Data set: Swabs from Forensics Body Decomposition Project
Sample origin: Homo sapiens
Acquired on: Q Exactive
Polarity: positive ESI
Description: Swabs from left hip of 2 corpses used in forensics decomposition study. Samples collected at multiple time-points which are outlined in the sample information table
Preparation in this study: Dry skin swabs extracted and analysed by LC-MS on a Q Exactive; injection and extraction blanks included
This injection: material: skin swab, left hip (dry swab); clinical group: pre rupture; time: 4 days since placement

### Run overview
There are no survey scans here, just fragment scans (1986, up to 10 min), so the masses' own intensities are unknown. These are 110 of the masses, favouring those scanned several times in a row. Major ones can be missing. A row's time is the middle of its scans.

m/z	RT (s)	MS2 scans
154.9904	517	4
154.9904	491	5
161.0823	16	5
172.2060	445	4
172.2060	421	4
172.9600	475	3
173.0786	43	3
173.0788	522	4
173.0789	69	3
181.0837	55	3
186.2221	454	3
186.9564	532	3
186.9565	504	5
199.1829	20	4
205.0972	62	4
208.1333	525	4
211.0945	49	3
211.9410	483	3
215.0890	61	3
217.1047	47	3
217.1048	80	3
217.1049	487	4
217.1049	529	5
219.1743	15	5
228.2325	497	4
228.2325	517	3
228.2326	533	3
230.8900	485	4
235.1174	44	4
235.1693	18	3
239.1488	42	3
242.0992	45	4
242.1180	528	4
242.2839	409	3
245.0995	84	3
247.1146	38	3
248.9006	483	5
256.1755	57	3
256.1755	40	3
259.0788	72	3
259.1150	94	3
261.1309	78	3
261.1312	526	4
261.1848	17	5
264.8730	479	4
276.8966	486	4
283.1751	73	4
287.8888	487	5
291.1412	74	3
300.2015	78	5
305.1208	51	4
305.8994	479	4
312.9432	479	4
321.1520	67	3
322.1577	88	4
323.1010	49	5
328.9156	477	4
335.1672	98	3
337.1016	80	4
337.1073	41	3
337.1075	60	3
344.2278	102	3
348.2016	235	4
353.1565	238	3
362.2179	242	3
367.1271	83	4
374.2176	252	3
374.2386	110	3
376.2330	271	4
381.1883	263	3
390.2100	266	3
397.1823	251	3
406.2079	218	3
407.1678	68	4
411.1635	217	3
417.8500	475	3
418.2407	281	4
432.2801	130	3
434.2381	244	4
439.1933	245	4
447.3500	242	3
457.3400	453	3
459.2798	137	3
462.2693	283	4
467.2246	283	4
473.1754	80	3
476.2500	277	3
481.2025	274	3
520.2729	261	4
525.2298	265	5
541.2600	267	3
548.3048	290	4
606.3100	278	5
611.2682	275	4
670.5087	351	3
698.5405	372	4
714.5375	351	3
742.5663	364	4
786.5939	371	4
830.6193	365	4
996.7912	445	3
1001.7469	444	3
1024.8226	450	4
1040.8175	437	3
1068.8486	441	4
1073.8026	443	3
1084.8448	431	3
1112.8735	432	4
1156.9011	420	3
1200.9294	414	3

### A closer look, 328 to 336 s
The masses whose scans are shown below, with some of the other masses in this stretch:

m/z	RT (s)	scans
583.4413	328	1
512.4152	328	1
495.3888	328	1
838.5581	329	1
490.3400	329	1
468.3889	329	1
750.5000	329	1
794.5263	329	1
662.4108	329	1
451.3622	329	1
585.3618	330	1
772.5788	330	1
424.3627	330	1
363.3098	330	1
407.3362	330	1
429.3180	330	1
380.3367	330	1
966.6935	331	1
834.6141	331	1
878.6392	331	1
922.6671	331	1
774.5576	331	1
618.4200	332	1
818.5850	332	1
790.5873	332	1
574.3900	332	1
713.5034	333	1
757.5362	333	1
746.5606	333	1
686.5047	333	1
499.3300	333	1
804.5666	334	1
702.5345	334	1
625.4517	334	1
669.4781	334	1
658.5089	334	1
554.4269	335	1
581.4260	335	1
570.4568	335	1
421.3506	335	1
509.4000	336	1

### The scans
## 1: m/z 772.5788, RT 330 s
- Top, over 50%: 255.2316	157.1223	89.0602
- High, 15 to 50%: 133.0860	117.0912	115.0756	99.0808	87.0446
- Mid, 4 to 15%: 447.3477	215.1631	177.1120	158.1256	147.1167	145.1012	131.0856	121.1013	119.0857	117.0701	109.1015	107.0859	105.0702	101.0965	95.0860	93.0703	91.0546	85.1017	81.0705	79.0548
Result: Tentative composition C39H82NO13+. Another ion of the same compound would help confirm this.
Peak formulas, by exact mass:
255.2316 C16H31O2+
157.1223 C9H17O2+
147.1167 C11H15+
145.1012 C11H13+
131.0856 C10H11+
121.1013 C9H13+
119.0857 C9H11+
117.0912 C6H13O2+
117.0701 C9H9+
115.0756 C6H11O2+
109.1015 C8H13+
107.0859 C8H11+
105.0702 C8H9+
101.0965 C6H13O+
99.0808 C6H11O+
95.0860 C7H11+
93.0703 C7H9+
91.0546 C7H7+
89.0602 C4H9O2+
87.0446 C4H7O2+
85.1017 C6H13+
81.0705 C6H9+
79.0548 C6H7+

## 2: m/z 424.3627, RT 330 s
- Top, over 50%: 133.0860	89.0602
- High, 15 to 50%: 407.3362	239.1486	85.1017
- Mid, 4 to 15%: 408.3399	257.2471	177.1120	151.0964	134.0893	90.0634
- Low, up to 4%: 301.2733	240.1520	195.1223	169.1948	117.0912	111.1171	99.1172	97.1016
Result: Likely Laureth-5, CCCCCCCCCCCCOCCOCCOCCOCCOCCO or a close isomer (C22H46O6, [M+NH4]+).
Peak formulas, by exact mass:
407.3362 C22H47O6+ loss of NH3
239.1486 C10H23O6+
151.0964 C6H15O4+
85.1017 C6H13+

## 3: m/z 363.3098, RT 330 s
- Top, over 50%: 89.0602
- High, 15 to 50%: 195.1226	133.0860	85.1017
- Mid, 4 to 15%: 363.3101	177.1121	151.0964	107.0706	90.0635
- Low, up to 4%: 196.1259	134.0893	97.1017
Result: The ion is C20H43O5+. Class: Organooxygen compounds.
Peak formulas, by exact mass:
363.3101 C20H43O5+ precursor
195.1226 C8H19O5+
151.0964 C6H15O4+
107.0706 C4H11O3+
85.1017 C6H13+

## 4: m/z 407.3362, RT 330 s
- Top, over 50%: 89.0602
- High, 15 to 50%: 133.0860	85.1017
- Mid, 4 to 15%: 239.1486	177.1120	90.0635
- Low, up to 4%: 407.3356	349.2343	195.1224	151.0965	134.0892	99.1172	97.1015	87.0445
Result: Appears at about the same time as scan 2, and the two masses fit one molecule, C22H46O6, as [M+NH4]+ there and [M+H]+ here. C22H46O6, [M+H]+: Laureth-5 or an isomer (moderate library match). CCCCCCCCCCCCOCCOCCOCCOCCOCCO Branching and double-bond position are not determined by this spectrum.
Peak formulas, by exact mass:
407.3356 C22H47O6+ precursor
239.1486 C10H23O6+
195.1224 C8H19O5+
151.0965 C6H15O4+
99.1172 C7H15+
97.1015 C7H13+
85.1017 C6H13+

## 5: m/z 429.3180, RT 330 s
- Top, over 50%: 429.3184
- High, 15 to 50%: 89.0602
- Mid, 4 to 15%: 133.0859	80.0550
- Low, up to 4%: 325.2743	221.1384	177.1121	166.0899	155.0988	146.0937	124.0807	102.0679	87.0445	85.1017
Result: Elutes with scan 2, and together they fit one molecule, C22H46O6, as [M+NH4]+ there and [M+Na]+ here. Without that clue: Small ions: 89.0602 C4H9O2+, 87.0445 C4H7O2+, 85.1017 C6H13+. Often a marker: 89.0602 (polyethylene glycol unit); isomers are possible. Formula candidates: C22H46NaO6+, score 0.11. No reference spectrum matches.

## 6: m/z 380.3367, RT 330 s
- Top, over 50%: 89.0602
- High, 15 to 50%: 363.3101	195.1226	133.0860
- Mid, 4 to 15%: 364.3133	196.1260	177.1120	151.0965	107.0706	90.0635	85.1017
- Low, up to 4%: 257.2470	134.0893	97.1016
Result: Likely 3,6,9,12-Tetraoxatetracosan-1-ol, CCCCCCCCCCCCOCCOCCOCCOCCO or a close isomer (C20H42O5, [M+NH4]+). Class: Organooxygen compounds.
Peak formulas, by exact mass:
363.3101 C20H43O5+ loss of NH3
195.1226 C8H19O5+
151.0965 C6H15O4+
107.0706 C4H11O3+
85.1017 C6H13+

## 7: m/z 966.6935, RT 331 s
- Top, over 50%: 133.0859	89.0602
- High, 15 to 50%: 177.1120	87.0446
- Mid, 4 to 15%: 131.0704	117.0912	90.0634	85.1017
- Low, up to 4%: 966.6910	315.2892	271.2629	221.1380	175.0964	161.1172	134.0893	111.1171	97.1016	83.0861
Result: Tentatively CCCCCCCCCCCCCOCCOCCOCCOCCOCCOCCOCCOCCOCCOCCOCCOCCOCCOCCOCCOCCOCCO or a related isomer (C47H96O18, [M+NH4]+).
Structure candidates for C47H96O18 [M+NH4]+, most likely first:
CCCCCCCCCCCCCOCCOCCOCCOCCOCCOCCOCCOCCOCCOCCOCCOCCOCCOCCOCCOCCOCCO, p=0.30
CC(C)CCCCCCCCCCOCCOCCOCCOCCOCCOCCOCCOCCOCCOCCOCCOCCOCCOCCOCCOCCOCCO, p=0.11
other, p=0.59
Peak formulas, by exact mass:
966.6910 C47H100NO18+ precursor
131.0704 C6H11O3+
117.0912 C6H13O2+
89.0602 C4H9O2+
87.0446 C4H7O2+
85.1017 C6H13+

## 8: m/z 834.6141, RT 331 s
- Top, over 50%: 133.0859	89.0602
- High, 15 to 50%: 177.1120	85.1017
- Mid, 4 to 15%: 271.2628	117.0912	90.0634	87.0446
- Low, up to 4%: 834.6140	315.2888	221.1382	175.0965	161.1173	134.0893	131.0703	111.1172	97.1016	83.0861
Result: Tentatively CCCCCCCCCCCCCOCCOCCOCCOCCOCCOCCOCCOCCOCCOCCOCCOCCOCCOCCO or a related isomer (C41H84O15, [M+NH4]+).
Structure candidates for C41H84O15 [M+NH4]+, most likely first:
CCCCCCCCCCCCCOCCOCCOCCOCCOCCOCCOCCOCCOCCOCCOCCOCCOCCOCCO, p=0.37
CC(C)CCCCCCCCCCOCCOCCOCCOCCOCCOCCOCCOCCOCCOCCOCCOCCOCCOCCO, p=0.05
other, p=0.58
Peak formulas, by exact mass:
834.6140 C41H88NO15+ precursor
271.2628 C17H35O2+
117.0912 C6H13O2+
89.0602 C4H9O2+
87.0446 C4H7O2+
85.1017 C6H13+

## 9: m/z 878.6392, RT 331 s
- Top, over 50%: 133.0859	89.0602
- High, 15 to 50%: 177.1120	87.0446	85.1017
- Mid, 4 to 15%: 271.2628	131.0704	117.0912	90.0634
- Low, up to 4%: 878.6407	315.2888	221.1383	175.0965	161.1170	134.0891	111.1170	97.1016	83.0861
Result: Likely formula C43H88O16 ([M+NH4]+, ion C43H92NO16+).
Structure candidates for C43H88O16 [M+NH4]+, most likely first:
CCCCCCCCCCCCCOCCOCCOCCOCCOCCOCCOCCOCCOCCOCCOCCOCCOCCOCCOCCO, p=0.36
CC(C)CCCCCCCCCCOCCOCCOCCOCCOCCOCCOCCOCCOCCOCCOCCOCCOCCOCCOCCO, p=0.07
other, p=0.57
Peak formulas, by exact mass:
878.6407 C43H92NO16+ precursor
271.2628 C17H35O2+
131.0704 C6H11O3+
117.0912 C6H13O2+
89.0602 C4H9O2+
87.0446 C4H7O2+
85.1017 C6H13+

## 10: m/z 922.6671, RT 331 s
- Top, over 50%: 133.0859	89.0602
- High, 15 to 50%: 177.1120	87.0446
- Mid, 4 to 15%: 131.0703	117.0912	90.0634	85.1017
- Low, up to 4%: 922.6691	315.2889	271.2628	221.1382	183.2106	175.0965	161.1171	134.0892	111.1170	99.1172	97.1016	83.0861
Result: Likely formula C45H92O17 ([M+NH4]+, ion C45H96NO17+). Class: Organooxygen compounds.
Structure candidates for C45H92O17 [M+NH4]+, most likely first:
CCCCCCCCCCCCCOCCOCCOCCOCCOCCOCCOCCOCCOCCOCCOCCOCCOCCOCCOCCOCCO, p=0.41
CC(C)CCCCCCCCCCOCCOCCOCCOCCOCCOCCOCCOCCOCCOCCOCCOCCOCCOCCOCCOCCO, p=0.03
other, p=0.56
Peak formulas, by exact mass:
922.6691 C45H96NO17+ precursor
131.0703 C6H11O3+
117.0912 C6H13O2+
89.0602 C4H9O2+
87.0446 C4H7O2+
85.1017 C6H13+

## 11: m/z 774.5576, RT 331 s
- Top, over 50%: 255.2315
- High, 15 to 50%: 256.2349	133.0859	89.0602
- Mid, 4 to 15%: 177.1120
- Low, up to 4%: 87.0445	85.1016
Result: Likely CCCCCCCCCCCCCC(=O)OCCOCCOCCOCCOCCOCCOCCOCCOCCOCCOCCOCCO or a close isomer (C38H76O14, [M+NH4]+).
Peak formulas, by exact mass:
255.2315 C16H31O2+
89.0602 C4H9O2+

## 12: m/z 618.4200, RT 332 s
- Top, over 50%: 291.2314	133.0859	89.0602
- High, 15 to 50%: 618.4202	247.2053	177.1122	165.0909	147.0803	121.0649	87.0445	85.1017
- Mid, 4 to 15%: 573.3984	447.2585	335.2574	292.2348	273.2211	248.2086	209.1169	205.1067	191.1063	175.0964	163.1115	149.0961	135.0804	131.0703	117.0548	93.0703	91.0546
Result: Likely formula C32H56O10 ([M+NH4]+, ion C32H60NO10+).
Peak formulas, by exact mass:
618.4202 C32H60NO10+ precursor
573.3984 C31H57O9+ loss of CH3NO
447.2585 C22H39O9+
335.2574 C21H35O3+
291.2314 C19H31O2+
273.2211 C19H29O+
247.2053 C17H27O+
209.1169 C12H17O3+
205.1067 C9H17O5+
191.1063 C12H15O2+
175.0964 C8H15O4+
165.0909 C10H13O2+
163.1115 C11H15O+
149.0961 C10H13O+
147.0803 C10H11O+
135.0804 C9H11O+
131.0703 C6H11O3+
121.0649 C8H9O+
117.0548 C5H9O3+
93.0703 C7H9+
91.0546 C7H7+
89.0602 C4H9O2+
87.0445 C4H7O2+
85.1017 C6H13+

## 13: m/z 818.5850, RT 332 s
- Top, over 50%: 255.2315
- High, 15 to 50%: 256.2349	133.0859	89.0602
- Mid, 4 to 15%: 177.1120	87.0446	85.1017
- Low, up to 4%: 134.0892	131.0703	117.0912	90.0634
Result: Likely CCCCCCCCCCCCCC(=O)OCCOCCOCCOCCOCCOCCOCCOCCOCCOCCOCCOCCOCCO or a close isomer (C40H80O15, [M+NH4]+).
Peak formulas, by exact mass:
255.2315 C16H31O2+
89.0602 C4H9O2+
87.0446 C4H7O2+
85.1017 C6H13+

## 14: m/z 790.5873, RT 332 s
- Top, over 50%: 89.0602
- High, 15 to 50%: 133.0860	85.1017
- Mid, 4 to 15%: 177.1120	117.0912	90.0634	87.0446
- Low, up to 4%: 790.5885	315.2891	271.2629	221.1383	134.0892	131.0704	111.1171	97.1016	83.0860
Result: Likely formula C39H80O14 ([M+NH4]+, ion C39H84NO14+).
Structure candidates for C39H80O14 [M+NH4]+, most likely first:
CCCCCCCCCCCCCOCCOCCOCCOCCOCCOCCOCCOCCOCCOCCOCCOCCOCCO, p=0.45
CC(C)CCCCCCCCCCOCCOCCOCCOCCOCCOCCOCCOCCOCCOCCOCCOCCOCCO, p=0.05
other, p=0.50
Peak formulas, by exact mass:
790.5885 C39H84NO14+ precursor
117.0912 C6H13O2+
89.0602 C4H9O2+
87.0446 C4H7O2+
85.1017 C6H13+

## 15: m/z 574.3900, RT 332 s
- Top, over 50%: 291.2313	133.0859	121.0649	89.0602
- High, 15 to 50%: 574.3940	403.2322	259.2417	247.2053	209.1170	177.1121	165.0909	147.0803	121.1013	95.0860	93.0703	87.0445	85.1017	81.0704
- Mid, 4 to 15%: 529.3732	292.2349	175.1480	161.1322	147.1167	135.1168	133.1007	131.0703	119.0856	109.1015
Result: Small ions: 161.1322 C12H17+, 147.1167 C11H15+, 135.1168 C10H15+, 121.1013 C9H13+, 119.0856 C9H11+, 109.1015 C8H13+, 95.0860 C7H11+, 93.0703 C7H9+, 89.0602 C4H9O2+, 87.0445 C4H7O2+, 85.1017 C6H13+, 81.0704 C6H9+. Often a marker: 89.0602 (polyethylene glycol unit); isomers are possible. Formula: undetermined. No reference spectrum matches.

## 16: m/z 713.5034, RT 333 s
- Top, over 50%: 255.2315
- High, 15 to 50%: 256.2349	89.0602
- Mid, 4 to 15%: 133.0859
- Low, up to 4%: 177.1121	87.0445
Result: Likely CCCCCCCCCCCCCC(=O)OCCOCCOCCOCCOCCOCCOCCOCCOCCOCCOCCO or a close isomer (C36H72O13, [M+H]+).
Peak formulas, by exact mass:
255.2315 C16H31O2+
89.0602 C4H9O2+

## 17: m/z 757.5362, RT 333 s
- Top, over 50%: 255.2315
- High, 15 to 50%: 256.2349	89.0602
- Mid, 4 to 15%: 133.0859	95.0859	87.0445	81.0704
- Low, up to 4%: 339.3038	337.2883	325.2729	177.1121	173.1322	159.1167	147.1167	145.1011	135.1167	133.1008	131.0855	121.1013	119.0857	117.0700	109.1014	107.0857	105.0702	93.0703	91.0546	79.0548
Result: Small ions: 95.0859 C7H11+, 89.0602 C4H9O2+, 87.0445 C4H7O2+, 81.0704 C6H9+. Often a marker: 89.0602 (polyethylene glycol unit); isomers are possible. Formula candidates: C42H78O9P+, score 0.30. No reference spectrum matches.

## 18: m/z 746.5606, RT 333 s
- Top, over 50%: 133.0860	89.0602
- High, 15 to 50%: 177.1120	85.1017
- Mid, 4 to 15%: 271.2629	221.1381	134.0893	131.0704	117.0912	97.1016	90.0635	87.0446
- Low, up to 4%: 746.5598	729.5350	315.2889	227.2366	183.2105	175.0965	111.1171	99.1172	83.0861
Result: Tentatively CCCCCCCCCCCCCOCCOCCOCCOCCOCCOCCOCCOCCOCCOCCOCCOCCO or a related isomer (C37H76O13, [M+NH4]+).
Structure candidates for C37H76O13 [M+NH4]+, most likely first:
CCCCCCCCCCCCCOCCOCCOCCOCCOCCOCCOCCOCCOCCOCCOCCOCCO, p=0.37
CC(C)CCCCCCCCCCOCCOCCOCCOCCOCCOCCOCCOCCOCCOCCOCCOCCO, p=0.04
other, p=0.59
Peak formulas, by exact mass:
746.5598 C37H80NO13+ precursor
271.2629 C17H35O2+
221.1381 C10H21O5+
131.0704 C6H11O3+
117.0912 C6H13O2+
97.1016 C7H13+
89.0602 C4H9O2+
87.0446 C4H7O2+
85.1017 C6H13+

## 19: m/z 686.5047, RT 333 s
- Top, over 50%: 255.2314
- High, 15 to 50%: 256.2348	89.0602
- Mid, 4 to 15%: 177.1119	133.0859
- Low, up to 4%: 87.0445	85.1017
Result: Tentatively CCCCCCCCCCCCCC(=O)OCCOCCOCCOCCOCCOCCOCCOCCOCCOCCO or a related isomer (C34H68O12, [M+NH4]+).
Peak formulas, by exact mass:
255.2314 C16H31O2+
89.0602 C4H9O2+

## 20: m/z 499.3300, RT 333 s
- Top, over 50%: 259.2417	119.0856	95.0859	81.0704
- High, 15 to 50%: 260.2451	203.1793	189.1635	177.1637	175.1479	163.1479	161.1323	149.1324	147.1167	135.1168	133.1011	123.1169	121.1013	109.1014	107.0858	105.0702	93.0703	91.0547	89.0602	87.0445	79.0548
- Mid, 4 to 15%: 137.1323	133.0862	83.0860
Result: Tentative composition C27H47O8+.
Peak formulas, by exact mass:
259.2417 C19H31+
203.1793 C15H23+
189.1635 C14H21+
177.1637 C13H21+
175.1479 C13H19+
163.1479 C12H19+
161.1323 C12H17+
149.1324 C11H17+
147.1167 C11H15+
137.1323 C10H17+
135.1168 C10H15+
123.1169 C9H15+
121.1013 C9H13+
119.0856 C9H11+
109.1014 C8H13+
107.0858 C8H11+
105.0702 C8H9+
95.0859 C7H11+
93.0703 C7H9+
91.0547 C7H7+
87.0445 C4H7O2+
83.0860 C6H11+
81.0704 C6H9+
79.0548 C6H7+

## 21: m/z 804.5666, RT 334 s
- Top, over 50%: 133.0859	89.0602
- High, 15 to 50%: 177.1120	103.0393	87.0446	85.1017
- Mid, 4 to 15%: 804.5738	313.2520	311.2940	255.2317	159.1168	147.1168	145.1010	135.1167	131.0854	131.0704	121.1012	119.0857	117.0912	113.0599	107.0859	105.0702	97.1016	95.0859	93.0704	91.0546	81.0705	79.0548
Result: Small ions: 159.1168 C12H15+, 147.1168 C11H15+, 145.1010 C11H13+, 135.1167 C10H15+, 131.0854 C10H11+, 121.1012 C9H13+, 119.0857 C9H11+, 117.0912 C6H13O2+, 113.0599 C6H9O2+, 107.0859 C8H11+, 105.0702 C8H9+, 103.0393 C4H7O3+, 97.1016 C7H13+, 95.0859 C7H11+, 93.0704 C7H9+, 91.0546 C7H7+, 89.0602 C4H9O2+, 87.0446 C4H7O2+, 85.1017 C6H13+, 81.0705 C6H9+, 79.0548 C6H7+. Often a marker: 89.0602 (polyethylene glycol unit); isomers are possible. Formula: undetermined. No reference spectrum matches.

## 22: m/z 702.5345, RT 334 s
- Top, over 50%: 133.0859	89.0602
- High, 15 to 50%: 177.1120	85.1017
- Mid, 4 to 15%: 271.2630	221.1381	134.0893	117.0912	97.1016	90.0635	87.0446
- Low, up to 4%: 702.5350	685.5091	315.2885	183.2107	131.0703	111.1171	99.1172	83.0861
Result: Likely formula C35H72O12 ([M+NH4]+, ion C35H76NO12+). Class: Organooxygen compounds.
Peak formulas, by exact mass:
702.5350 C35H76NO12+ precursor
271.2630 C17H35O2+
221.1381 C10H21O5+
117.0912 C6H13O2+
97.1016 C7H13+
89.0602 C4H9O2+
87.0446 C4H7O2+
85.1017 C6H13+

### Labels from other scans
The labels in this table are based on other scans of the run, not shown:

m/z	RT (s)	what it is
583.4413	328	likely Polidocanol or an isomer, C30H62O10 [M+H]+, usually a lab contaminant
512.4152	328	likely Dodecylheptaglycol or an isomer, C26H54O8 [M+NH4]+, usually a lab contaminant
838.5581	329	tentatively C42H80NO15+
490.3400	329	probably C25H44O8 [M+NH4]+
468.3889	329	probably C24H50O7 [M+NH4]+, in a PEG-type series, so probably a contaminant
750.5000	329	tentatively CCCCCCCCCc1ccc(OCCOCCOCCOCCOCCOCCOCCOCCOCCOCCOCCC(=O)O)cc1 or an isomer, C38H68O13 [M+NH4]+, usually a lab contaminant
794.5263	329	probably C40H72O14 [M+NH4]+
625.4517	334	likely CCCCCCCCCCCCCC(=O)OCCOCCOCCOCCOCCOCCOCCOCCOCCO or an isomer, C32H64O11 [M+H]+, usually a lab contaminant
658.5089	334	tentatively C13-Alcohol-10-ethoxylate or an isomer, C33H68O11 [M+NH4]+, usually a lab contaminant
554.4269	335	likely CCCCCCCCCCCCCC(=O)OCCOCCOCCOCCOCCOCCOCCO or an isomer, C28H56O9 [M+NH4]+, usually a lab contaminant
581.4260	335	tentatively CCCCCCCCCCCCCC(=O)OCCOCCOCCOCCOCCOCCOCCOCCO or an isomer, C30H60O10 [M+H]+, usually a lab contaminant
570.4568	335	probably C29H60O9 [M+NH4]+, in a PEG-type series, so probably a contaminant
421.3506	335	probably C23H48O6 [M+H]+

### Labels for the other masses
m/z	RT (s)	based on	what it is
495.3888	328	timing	probably [M+H]+ of the molecule that gives 512.4152 (likely Dodecylheptaglycol or an isomer), usually a lab contaminant
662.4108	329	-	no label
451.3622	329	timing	probably [M+H]+ of the molecule that gives 468.3889 (C24H50O7), in a PEG-type series, so probably a contaminant
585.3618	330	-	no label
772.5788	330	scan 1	tentatively C39H82NO13+
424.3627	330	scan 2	likely Laureth-5 or an isomer, C22H46O6 [M+NH4]+, usually a lab contaminant
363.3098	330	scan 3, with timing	probably [M+H]+ of the molecule that gives 380.3367 (likely 3,6,9,12-Tetraoxatetracosan-1-ol or an isomer), usually a lab contaminant
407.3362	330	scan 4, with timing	probably [M+H]+ of the molecule that gives 424.3627 (likely Laureth-5 or an isomer), usually a lab contaminant
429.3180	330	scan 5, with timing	probably [M+Na]+ of the molecule that gives 424.3627 (likely Laureth-5 or an isomer), usually a lab contaminant
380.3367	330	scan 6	likely 3,6,9,12-Tetraoxatetracosan-1-ol or an isomer, C20H42O5 [M+NH4]+, usually a lab contaminant
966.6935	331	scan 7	tentatively CCCCCCCCCCCCCOCCOCCOCCOCCOCCOCCOCCOCCOCCOCCOCCOCCOCCOCCOCCOCCOCCO or an isomer, C47H96O18 [M+NH4]+, usually a lab contaminant
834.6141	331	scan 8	tentatively CCCCCCCCCCCCCOCCOCCOCCOCCOCCOCCOCCOCCOCCOCCOCCOCCOCCOCCO or an isomer, C41H84O15 [M+NH4]+, usually a lab contaminant
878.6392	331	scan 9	probably C43H88O16 [M+NH4]+, in a PEG-type series, so probably a contaminant
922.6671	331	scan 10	probably C45H92O17 [M+NH4]+, in a PEG-type series, so probably a contaminant
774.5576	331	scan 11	likely CCCCCCCCCCCCCC(=O)OCCOCCOCCOCCOCCOCCOCCOCCOCCOCCOCCOCCO or an isomer, C38H76O14 [M+NH4]+, usually a lab contaminant
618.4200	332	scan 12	probably C32H56O10 [M+NH4]+
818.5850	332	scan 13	likely CCCCCCCCCCCCCC(=O)OCCOCCOCCOCCOCCOCCOCCOCCOCCOCCOCCOCCOCCO or an isomer, C40H80O15 [M+NH4]+, usually a lab contaminant
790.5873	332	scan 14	probably C39H80O14 [M+NH4]+, in a PEG-type series, so probably a contaminant
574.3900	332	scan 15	no label
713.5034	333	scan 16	likely CCCCCCCCCCCCCC(=O)OCCOCCOCCOCCOCCOCCOCCOCCOCCOCCOCCO or an isomer, C36H72O13 [M+H]+, usually a lab contaminant
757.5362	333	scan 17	no label
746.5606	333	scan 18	tentatively CCCCCCCCCCCCCOCCOCCOCCOCCOCCOCCOCCOCCOCCOCCOCCOCCO or an isomer, C37H76O13 [M+NH4]+, usually a lab contaminant
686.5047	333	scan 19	tentatively CCCCCCCCCCCCCC(=O)OCCOCCOCCOCCOCCOCCOCCOCCOCCOCCO or an isomer, C34H68O12 [M+NH4]+, usually a lab contaminant
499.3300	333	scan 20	tentatively C27H47O8+
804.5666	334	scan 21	no label
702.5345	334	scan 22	probably C35H72O12 [M+NH4]+, in a PEG-type series, so probably a contaminant
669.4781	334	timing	probably [M+H]+ of the molecule that gives 686.5047 (C34H68O12), usually a lab contaminant
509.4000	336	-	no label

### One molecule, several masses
- At 328 s, 2 masses probably come from one molecule, likely Dodecylheptaglycol or an isomer (C26H54O8), usually a lab contaminant: 512.4152 [M+NH4]+ and 495.3888 [M+H]+.
- At 329 s, 2 masses probably come from one molecule, C24H50O7, in a PEG-type series, so probably a contaminant: 468.3889 [M+NH4]+ and 451.3622 [M+H]+.
- At 330 s, 3 masses probably come from one molecule, likely Laureth-5 or an isomer (C22H46O6), usually a lab contaminant: 424.3627 [M+NH4]+, 407.3362 [M+H]+ and 429.3180 [M+Na]+.
- At 330 s, 2 masses probably come from one molecule, likely 3,6,9,12-Tetraoxatetracosan-1-ol or an isomer (C20H42O5), usually a lab contaminant: 380.3367 [M+NH4]+ and 363.3098 [M+H]+.
- At 333 s, 2 masses probably come from one molecule, tentatively CCCCCCCCCCCCCC(=O)OCCOCCOCCOCCOCCOCCOCCOCCOCCOCCO or an isomer (C34H68O12), usually a lab contaminant: 686.5047 [M+NH4]+ and 669.4781 [M+H]+.